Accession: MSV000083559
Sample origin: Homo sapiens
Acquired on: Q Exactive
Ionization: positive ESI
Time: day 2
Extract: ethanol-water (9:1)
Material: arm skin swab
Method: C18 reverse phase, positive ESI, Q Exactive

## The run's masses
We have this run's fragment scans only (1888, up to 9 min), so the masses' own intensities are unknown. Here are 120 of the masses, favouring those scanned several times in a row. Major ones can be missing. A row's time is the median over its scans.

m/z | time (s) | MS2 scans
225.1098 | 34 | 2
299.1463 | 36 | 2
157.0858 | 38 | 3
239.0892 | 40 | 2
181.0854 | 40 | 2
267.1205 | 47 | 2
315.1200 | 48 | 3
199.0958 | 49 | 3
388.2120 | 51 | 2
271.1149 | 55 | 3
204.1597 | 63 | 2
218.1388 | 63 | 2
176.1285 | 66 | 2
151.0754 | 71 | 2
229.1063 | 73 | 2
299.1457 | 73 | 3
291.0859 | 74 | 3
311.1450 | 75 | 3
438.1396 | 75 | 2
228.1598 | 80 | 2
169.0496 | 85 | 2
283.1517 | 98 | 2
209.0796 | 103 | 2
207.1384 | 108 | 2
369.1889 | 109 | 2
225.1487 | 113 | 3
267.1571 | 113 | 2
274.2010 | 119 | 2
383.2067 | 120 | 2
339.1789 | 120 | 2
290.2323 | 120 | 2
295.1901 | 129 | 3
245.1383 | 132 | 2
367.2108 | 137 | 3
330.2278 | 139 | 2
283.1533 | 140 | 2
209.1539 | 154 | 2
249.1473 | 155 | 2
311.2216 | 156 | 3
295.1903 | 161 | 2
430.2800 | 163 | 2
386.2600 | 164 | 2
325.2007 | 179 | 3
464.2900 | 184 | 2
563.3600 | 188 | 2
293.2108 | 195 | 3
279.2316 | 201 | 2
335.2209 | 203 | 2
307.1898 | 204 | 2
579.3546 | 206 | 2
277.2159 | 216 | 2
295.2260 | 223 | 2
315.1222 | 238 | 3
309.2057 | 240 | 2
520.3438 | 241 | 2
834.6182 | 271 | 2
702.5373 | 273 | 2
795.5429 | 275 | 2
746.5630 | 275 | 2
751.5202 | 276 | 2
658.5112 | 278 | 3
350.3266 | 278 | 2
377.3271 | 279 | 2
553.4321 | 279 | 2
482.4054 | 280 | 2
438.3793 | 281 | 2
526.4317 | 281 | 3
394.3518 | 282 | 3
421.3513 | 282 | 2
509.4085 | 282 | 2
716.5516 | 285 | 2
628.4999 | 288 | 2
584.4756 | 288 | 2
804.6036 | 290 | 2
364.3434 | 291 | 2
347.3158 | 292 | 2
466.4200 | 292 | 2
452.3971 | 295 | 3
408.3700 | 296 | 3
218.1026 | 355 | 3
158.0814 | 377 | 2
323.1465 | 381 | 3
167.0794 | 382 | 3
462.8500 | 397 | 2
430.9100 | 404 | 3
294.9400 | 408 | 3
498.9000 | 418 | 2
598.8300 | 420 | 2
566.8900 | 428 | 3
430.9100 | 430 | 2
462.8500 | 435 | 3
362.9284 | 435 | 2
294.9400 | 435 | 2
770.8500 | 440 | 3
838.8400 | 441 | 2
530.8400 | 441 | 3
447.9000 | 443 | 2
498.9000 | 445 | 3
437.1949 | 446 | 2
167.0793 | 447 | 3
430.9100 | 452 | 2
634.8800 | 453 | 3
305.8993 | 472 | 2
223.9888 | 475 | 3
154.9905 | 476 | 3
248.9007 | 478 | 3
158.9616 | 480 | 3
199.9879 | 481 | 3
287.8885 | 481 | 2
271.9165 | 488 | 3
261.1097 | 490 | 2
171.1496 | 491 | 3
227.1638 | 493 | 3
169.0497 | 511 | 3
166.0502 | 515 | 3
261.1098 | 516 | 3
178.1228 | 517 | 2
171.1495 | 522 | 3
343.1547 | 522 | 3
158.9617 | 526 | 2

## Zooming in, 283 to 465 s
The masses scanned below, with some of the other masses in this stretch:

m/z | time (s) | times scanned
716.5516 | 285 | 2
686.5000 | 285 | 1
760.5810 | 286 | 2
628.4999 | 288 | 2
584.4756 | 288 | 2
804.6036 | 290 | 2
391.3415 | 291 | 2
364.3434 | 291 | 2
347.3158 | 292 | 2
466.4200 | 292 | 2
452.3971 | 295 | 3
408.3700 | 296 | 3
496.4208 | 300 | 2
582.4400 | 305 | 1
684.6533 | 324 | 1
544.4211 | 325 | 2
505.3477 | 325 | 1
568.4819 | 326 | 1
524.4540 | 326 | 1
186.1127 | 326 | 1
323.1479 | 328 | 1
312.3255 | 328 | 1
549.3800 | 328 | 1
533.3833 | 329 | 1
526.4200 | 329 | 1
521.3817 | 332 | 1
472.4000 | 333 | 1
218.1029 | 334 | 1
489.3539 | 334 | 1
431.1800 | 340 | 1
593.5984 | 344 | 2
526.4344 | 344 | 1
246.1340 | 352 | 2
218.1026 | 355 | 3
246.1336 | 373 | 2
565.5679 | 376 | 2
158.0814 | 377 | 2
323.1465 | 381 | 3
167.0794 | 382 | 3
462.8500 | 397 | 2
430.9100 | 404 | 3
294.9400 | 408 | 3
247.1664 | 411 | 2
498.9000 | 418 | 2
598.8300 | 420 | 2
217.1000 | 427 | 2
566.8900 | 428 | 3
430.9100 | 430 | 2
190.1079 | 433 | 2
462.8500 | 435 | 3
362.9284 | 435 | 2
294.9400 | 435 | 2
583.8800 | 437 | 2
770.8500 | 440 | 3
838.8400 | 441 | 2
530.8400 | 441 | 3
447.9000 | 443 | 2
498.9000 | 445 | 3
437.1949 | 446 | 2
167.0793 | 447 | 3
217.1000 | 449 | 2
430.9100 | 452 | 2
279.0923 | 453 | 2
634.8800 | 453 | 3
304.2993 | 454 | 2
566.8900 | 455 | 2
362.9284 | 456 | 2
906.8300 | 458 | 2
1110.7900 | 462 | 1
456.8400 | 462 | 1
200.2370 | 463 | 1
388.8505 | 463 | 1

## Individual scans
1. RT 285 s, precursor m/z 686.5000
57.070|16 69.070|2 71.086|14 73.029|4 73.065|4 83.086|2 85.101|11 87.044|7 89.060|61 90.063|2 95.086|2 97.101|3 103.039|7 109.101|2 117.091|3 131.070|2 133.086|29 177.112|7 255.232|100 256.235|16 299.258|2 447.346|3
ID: Tentatively CCCCCCCCCCCCCC(=O)OCCOCCOCCOCCOCCOCCOCCOCCOCCOCCO or a related isomer (C34H68O12, [M+NH4]+). Estimated probability 0.60.
Assigned peaks: 57.070 C4H9+; 71.086 C5H11+; 73.065 C4H9O+; 85.101 C6H13+; 87.044 C4H7O2+; 89.060 C4H9O2+; 103.039 C4H7O3+; 133.086 C6H13O3+; 177.112 C8H17O4+; 255.232 C16H31O2+

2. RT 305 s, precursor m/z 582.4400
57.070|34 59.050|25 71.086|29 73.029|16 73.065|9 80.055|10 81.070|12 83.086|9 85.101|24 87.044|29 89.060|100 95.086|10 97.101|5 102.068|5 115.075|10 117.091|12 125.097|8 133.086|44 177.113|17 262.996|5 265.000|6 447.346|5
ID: Low-mass fragments fit 97.101 C7H13+, 95.086 C7H11+, 89.060 C4H9O2+, 87.044 C4H7O2+, 85.101 C6H13+, 83.086 C6H11+, 81.070 C6H9+, 73.029 C3H5O2+, 71.086 C5H11+, 59.050 C3H7O+, 57.070 C4H9+. Often a marker: 89.060 (polyethylene glycol unit); isomers are possible. Tentative formulas, best first: C33H60NO7+, score 0.19.

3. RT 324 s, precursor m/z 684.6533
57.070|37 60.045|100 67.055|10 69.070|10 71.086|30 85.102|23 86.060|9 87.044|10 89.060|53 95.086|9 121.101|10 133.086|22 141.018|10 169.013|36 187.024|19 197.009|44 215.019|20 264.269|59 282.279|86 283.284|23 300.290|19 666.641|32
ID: Likely formula C42H85NO5 ([M+H]+, ion C42H86NO5+). Estimated probability 0.75.
Assigned peaks: 57.070 C4H9+; 60.045 C2H6NO+; 67.055 C5H7+; 69.070 C5H9+; 71.086 C5H11+; 85.102 C6H13+; 86.060 C4H8NO+; 87.044 C4H7O2+; 95.086 C7H11+; 121.101 C9H13+; 264.269 C18H34N+; 282.279 C18H36NO+; 300.290 C18H38NO2+; 666.641 C42H84NO4+ (loss of H2O)

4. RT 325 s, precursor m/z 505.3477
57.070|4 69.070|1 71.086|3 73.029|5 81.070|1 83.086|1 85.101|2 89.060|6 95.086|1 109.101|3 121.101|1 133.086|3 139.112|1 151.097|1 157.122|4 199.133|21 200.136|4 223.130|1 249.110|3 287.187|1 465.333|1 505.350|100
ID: Ion formula probably C28H50NaO6+. This ion alone may not settle the call. Estimated probability 0.52.
Assigned peaks: 57.070 C4H9+; 71.086 C5H11+; 73.029 C3H5O2+; 85.101 C6H13+; 95.086 C7H11+; 109.101 C8H13+; 121.101 C9H13+; 139.112 C9H15O+; 151.097 C6H15O4+; 157.122 C9H17O2+; 199.133 C11H19O3+; 249.110 C12H18NaO4+; 505.350 C28H50NaO6+ (precursor)

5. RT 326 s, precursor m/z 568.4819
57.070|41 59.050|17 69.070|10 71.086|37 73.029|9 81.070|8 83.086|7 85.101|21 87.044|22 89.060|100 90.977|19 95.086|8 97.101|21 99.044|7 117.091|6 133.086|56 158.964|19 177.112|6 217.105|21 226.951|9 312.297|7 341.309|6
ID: Tentatively CCCCCCCCCCCCCCCCOCCOCCOCCOCCOCCOCCOCCO or a related isomer (C30H62O8, [M+NH4]+). Estimated probability 0.55.
Assigned peaks: 57.070 C4H9+; 59.050 C3H7O+; 69.070 C5H9+; 71.086 C5H11+; 73.029 C3H5O2+; 81.070 C6H9+; 83.086 C6H11+; 85.101 C6H13+; 87.044 C4H7O2+; 95.086 C7H11+; 97.101 C7H13+; 99.044 C5H7O2+; 117.091 C6H13O2+

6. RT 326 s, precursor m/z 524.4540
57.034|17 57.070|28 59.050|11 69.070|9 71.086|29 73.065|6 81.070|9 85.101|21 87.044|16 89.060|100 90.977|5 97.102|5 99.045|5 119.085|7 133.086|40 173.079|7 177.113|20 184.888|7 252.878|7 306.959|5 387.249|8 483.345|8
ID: Tentatively CCCCCCCCCCCCCCCCOCCOCCOCCOCCOCCOCCO or a related isomer (C28H58O7, [M+NH4]+). Estimated probability 0.62.
Assigned peaks: 57.034 C3H5O+; 57.070 C4H9+; 59.050 C3H7O+; 69.070 C5H9+; 71.086 C5H11+; 73.065 C4H9O+; 81.070 C6H9+; 85.101 C6H13+; 87.044 C4H7O2+; 97.102 C7H13+; 99.045 C5H7O2+; 119.085 C9H11+

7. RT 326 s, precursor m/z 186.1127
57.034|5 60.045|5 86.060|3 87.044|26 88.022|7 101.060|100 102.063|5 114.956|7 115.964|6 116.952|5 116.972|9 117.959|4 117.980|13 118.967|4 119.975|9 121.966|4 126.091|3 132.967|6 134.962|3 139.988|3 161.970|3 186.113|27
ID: Ion formula probably C9H16NO3+. Estimated probability 0.63.
Assigned peaks: 57.034 C3H5O+; 60.045 C2H6NO+; 87.044 C4H7O2+ (loss of C5H9NO); 101.060 C5H9O2+ (loss of C4H7NO); 186.113 C9H16NO3+ (precursor)

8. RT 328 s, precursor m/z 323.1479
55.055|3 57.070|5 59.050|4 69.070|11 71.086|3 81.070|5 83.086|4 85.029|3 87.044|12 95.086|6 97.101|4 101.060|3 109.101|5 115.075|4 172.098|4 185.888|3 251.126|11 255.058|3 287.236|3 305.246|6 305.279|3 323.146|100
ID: Ion formula probably C15H24NaO6+. This scan alone may not settle the call. Estimated probability 0.75.
Assigned peaks: 55.055 C4H7+; 57.070 C4H9+; 59.050 C3H7O+; 69.070 C5H9+; 71.086 C5H11+; 81.070 C6H9+; 83.086 C6H11+; 85.029 C4H5O2+; 87.044 C4H7O2+; 95.086 C7H11+; 97.101 C7H13+; 101.060 C5H9O2+; 109.101 C8H13+; 115.075 C6H11O2+; 251.126 C12H20NaO4+ (loss of C3H4O2); 323.146 C15H24NaO6+ (precursor)

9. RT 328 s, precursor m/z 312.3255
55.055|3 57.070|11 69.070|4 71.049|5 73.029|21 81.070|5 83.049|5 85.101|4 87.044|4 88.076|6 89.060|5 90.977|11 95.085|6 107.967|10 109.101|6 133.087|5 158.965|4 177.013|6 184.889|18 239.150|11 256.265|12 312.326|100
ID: Ion formula probably C20H42NO+.

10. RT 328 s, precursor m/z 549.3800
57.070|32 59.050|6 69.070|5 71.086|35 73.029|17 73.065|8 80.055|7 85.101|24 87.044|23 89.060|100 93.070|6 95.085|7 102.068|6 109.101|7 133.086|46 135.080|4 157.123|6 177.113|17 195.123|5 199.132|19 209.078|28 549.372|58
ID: Tentative formulas, best first: C32H53O7+, score 0.63. Top candidate: [M+H]+ of C32H52O7. Assuming C32H53O7+: fragments: 199.132 C11H19O3+, 195.123 C8H19O5+, 157.123 C9H17O2+, 135.080 C9H11O+, 109.101 C8H13+, 95.085 C7H11+, 93.070 C7H9+, 87.044 C4H7O2+, 85.101 C6H13+, 73.065 C4H9O+, 73.029 C3H5O2+, 71.086 C5H11+, 69.070 C5H9+, 59.050 C3H7O+, 57.070 C4H9+.

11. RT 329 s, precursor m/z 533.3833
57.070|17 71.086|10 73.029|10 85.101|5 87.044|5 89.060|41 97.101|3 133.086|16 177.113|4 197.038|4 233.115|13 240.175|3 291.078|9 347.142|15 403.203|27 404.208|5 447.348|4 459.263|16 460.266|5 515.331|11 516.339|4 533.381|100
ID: Likely formula C30H54O6 ([M+Na]+, ion C30H54NaO6+). This scan alone may not settle the call. Estimated probability 0.86.
Assigned peaks: 57.070 C4H9+; 71.086 C5H11+; 73.029 C3H5O2+; 85.101 C6H13+; 87.044 C4H7O2+; 97.101 C7H13+; 233.115 C12H18NaO3+; 533.381 C30H54NaO6+ (precursor)

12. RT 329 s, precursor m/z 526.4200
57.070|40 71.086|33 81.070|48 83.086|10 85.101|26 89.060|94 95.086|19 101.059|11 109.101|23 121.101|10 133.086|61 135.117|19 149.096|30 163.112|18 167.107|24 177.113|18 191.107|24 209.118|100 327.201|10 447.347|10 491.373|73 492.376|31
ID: Low-mass fragments fit 135.117 C10H15+, 121.101 C9H13+, 109.101 C8H13+, 95.086 C7H11+, 89.060 C4H9O2+, 85.101 C6H13+, 83.086 C6H11+, 81.070 C6H9+, 71.086 C5H11+, 57.070 C4H9+. Often a marker: 89.060 (polyethylene glycol unit); isomers are possible.

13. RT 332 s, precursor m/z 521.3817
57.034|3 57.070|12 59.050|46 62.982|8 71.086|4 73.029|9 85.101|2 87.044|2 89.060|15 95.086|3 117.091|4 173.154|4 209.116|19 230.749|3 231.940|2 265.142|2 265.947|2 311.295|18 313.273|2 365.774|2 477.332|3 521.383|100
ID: Ion formula probably C29H54NaO6+.
Assigned peaks: 57.034 C3H5O+; 57.070 C4H9+; 59.050 C3H7O+; 71.086 C5H11+; 73.029 C3H5O2+; 85.101 C6H13+; 87.044 C4H7O2+; 95.086 C7H11+; 117.091 C6H13O2+; 173.154 C10H21O2+; 209.116 C10H18NaO3+; 311.295 C20H39O2+; 313.273 C19H37O3+; 521.383 C29H54NaO6+ (precursor)

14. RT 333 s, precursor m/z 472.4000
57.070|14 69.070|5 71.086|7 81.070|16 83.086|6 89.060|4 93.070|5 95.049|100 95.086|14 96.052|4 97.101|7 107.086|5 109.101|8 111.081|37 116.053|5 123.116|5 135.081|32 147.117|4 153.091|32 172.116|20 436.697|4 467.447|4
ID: Ion formula probably C27H54NO5+. This ion alone may not settle the call. Estimated probability 0.80.
Assigned peaks: 57.070 C4H9+; 69.070 C5H9+; 71.086 C5H11+; 81.070 C6H9+; 83.086 C6H11+; 93.070 C7H9+; 95.049 C6H7O+; 95.086 C7H11+; 97.101 C7H13+; 107.086 C8H11+; 109.101 C8H13+; 111.081 C7H11O+; 123.116 C9H15+; 135.081 C9H11O+; 153.091 C9H13O2+

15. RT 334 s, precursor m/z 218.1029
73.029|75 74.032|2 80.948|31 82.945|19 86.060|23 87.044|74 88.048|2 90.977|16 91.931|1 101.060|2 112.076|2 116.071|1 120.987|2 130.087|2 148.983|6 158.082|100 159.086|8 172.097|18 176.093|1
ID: Likely formula C9H15NO5 ([M+H]+, ion C9H16NO5+). Estimated probability 0.82.
Assigned peaks: 73.029 C3H5O2+; 86.060 C4H8NO+; 87.044 C4H7O2+; 158.082 C7H12NO3+ (loss of C2H4O2); 172.097 C8H14NO3+ (loss of CH2O2)
Possible structures for C9H15NO5 [M+H]+ (probability): 0.11 2-[2-acetyloxyethyl(formyl)amino]ethyl acetate, CC(=O)OCCN(C=O)CCOC(C)=O; 0.89 not listed

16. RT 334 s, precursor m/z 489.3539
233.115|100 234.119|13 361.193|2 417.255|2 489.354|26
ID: Likely formula C28H50O5 ([M+Na]+, ion C28H50NaO5+). Estimated probability 0.87.
Assigned peaks: 233.115 C12H18NaO3+; 489.354 C28H50NaO5+ (precursor)

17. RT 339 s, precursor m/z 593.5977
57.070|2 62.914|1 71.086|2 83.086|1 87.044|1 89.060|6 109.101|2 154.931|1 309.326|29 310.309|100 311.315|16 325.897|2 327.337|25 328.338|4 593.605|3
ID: [M+H]+ of C38H76N2O2; probably CCCCCCCCCCCCCCCCCC(=O)NCCNC(=O)CCCCCCCCCCCCCCCCC or a near isomer. Estimated probability 0.75. Class: Fatty Acyls.
Assigned peaks: 309.326 C20H41N2+; 310.309 C20H40NO+; 327.337 C20H43N2O+; 593.605 C38H77N2O2+ (precursor)

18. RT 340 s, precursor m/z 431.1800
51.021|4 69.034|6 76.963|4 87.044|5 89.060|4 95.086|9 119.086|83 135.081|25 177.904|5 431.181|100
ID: Low-mass fragments fit 119.086 C9H11+, 95.086 C7H11+, 89.060 C4H9O2+, 87.044 C4H7O2+. Tentative formulas, best first: C22H27N2O7+, score 0.10; C20H28N2NaO7+, score 0.09.

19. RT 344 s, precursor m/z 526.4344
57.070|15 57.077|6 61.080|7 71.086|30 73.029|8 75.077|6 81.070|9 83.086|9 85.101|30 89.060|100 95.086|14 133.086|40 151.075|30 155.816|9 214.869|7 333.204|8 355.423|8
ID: Tentatively CCCCCCCCCCCCCOCCOCCOCCOCCOCCOCCOCCO or a related isomer (C27H56O8, [M+NH4]+). Estimated probability 0.65. Class: Organooxygen compounds.
Assigned peaks: 57.070 C4H9+; 71.086 C5H11+; 73.029 C3H5O2+; 81.070 C6H9+; 83.086 C6H11+; 85.101 C6H13+; 95.086 C7H11+; 151.075 C9H11O2+

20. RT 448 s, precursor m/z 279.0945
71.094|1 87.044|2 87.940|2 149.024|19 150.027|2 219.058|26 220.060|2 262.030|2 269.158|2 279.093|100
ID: Composition C18H16OP+; not identified further. This scan alone may not settle the call.

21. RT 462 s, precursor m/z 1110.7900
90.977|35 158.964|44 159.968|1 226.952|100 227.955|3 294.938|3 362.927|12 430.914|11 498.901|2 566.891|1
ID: Likely salt cluster ion. Estimated probability 0.89.

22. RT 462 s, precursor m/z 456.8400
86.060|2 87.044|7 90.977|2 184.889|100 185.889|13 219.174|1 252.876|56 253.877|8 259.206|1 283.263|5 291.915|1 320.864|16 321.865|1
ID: Likely inorganic or metal-containing ion. Estimated probability 0.80.

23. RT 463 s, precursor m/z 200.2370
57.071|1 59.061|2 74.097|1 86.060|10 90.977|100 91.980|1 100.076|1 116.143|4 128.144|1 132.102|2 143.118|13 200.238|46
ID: Ion formula probably C13H30N+. The call may need more than this one scan. Much of the strong signal is not assigned to this ion.

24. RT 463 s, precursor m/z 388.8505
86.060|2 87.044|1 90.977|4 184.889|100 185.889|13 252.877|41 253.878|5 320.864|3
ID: Likely inorganic or metal-containing ion. Estimated probability 0.80.

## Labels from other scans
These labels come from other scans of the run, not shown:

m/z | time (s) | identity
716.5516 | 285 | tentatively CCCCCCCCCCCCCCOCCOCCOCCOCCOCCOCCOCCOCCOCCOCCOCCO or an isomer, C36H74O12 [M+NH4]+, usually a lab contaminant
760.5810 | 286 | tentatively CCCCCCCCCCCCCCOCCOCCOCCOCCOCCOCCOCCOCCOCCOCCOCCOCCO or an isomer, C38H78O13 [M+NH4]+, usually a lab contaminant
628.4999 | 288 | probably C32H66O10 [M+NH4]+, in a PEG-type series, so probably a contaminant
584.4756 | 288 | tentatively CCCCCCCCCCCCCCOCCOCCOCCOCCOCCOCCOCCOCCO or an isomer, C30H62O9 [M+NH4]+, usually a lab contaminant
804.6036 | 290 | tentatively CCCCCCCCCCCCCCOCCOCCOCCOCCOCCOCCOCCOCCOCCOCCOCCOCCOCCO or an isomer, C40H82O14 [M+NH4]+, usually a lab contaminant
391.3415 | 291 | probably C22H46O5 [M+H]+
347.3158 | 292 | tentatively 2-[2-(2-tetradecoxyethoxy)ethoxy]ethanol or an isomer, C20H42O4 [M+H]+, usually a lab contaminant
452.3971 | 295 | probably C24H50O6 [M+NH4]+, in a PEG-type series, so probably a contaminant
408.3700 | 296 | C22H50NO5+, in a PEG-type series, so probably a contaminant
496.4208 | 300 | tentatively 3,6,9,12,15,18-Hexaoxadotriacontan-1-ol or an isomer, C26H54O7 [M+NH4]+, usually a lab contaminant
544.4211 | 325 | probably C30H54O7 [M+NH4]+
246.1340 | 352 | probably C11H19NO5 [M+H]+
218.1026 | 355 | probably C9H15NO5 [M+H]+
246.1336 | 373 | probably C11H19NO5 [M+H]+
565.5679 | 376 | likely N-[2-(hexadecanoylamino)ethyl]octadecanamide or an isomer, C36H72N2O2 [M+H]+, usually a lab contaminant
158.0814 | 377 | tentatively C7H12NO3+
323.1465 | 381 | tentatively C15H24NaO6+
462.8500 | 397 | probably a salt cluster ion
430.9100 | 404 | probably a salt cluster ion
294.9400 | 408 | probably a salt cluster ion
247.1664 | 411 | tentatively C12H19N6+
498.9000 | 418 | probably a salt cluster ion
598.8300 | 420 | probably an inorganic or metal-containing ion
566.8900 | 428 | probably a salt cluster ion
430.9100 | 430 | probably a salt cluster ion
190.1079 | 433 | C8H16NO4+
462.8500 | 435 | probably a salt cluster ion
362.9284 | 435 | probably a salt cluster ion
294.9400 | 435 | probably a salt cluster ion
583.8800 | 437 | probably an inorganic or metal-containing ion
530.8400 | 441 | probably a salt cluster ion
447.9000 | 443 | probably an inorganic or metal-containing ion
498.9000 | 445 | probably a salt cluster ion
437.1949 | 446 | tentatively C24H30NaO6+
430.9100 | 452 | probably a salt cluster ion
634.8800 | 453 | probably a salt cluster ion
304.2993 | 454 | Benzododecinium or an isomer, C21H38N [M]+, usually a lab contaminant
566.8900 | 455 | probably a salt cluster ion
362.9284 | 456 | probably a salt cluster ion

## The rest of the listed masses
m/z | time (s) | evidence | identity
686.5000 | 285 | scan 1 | tentatively CCCCCCCCCCCCCC(=O)OCCOCCOCCOCCOCCOCCOCCOCCOCCOCCO or an isomer, C34H68O12 [M+NH4]+, usually a lab contaminant
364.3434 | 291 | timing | probably [M+NH4]+ of the molecule that gives 347.3158 (tentatively 2-[2-(2-tetradecoxyethoxy)ethoxy]ethanol or an isomer), usually a lab contaminant
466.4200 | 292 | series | likely a PEG-type polymer or detergent, one of a series with steps of C2H4O
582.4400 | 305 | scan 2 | unknown
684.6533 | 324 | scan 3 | probably C42H85NO5 [M+H]+
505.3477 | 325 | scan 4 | tentatively C28H50NaO6+
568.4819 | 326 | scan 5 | tentatively CCCCCCCCCCCCCCCCOCCOCCOCCOCCOCCOCCOCCO or an isomer, C30H62O8 [M+NH4]+, usually a lab contaminant
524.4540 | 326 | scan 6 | tentatively CCCCCCCCCCCCCCCCOCCOCCOCCOCCOCCOCCO or an isomer, C28H58O7 [M+NH4]+, usually a lab contaminant
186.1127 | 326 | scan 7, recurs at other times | tentatively C9H16NO3+ (perhaps background, or a peak's tail)
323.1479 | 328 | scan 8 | tentatively C15H24NaO6+
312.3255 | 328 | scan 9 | tentatively C20H42NO+
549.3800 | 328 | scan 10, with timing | probably [M+Na]+ of the molecule that gives 544.4211 (C30H54O7)
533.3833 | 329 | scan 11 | probably C30H54O6 [M+Na]+
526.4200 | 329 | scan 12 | unknown
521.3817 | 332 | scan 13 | tentatively C29H54NaO6+
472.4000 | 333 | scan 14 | tentatively C27H54NO5+
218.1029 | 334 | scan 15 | probably C9H15NO5 [M+H]+
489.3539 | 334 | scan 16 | probably C28H50O5 [M+Na]+
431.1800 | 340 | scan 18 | unknown
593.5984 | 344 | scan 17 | likely CCCCCCCCCCCCCCCCCC(=O)NCCNC(=O)CCCCCCCCCCCCCCCCC or an isomer, C38H76N2O2 [M+H]+, usually a lab contaminant
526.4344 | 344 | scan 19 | tentatively CCCCCCCCCCCCCOCCOCCOCCOCCOCCOCCOCCO or an isomer, C27H56O8 [M+NH4]+, usually a lab contaminant
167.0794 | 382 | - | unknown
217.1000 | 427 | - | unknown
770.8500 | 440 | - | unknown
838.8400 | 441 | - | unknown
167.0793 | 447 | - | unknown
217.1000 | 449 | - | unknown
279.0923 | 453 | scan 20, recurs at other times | probably C18H16OP+ (perhaps background, or a peak's tail)
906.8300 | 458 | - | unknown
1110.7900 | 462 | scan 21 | probably a salt cluster ion
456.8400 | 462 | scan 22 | probably an inorganic or metal-containing ion
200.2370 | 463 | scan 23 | tentatively C13H30N+ (the spectrum may be mixed)
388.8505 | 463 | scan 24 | probably an inorganic or metal-containing ion

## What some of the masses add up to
- At 292 s, 2 masses probably come from one molecule, tentatively 2-[2-(2-tetradecoxyethoxy)ethoxy]ethanol or an isomer (C20H42O4), usually a lab contaminant: 347.3158 [M+H]+ and 364.3434 [M+NH4]+.
- At 325 s, 2 masses probably come from one molecule, C30H54O7: 544.4211 [M+NH4]+ and 549.3800 [M+Na]+.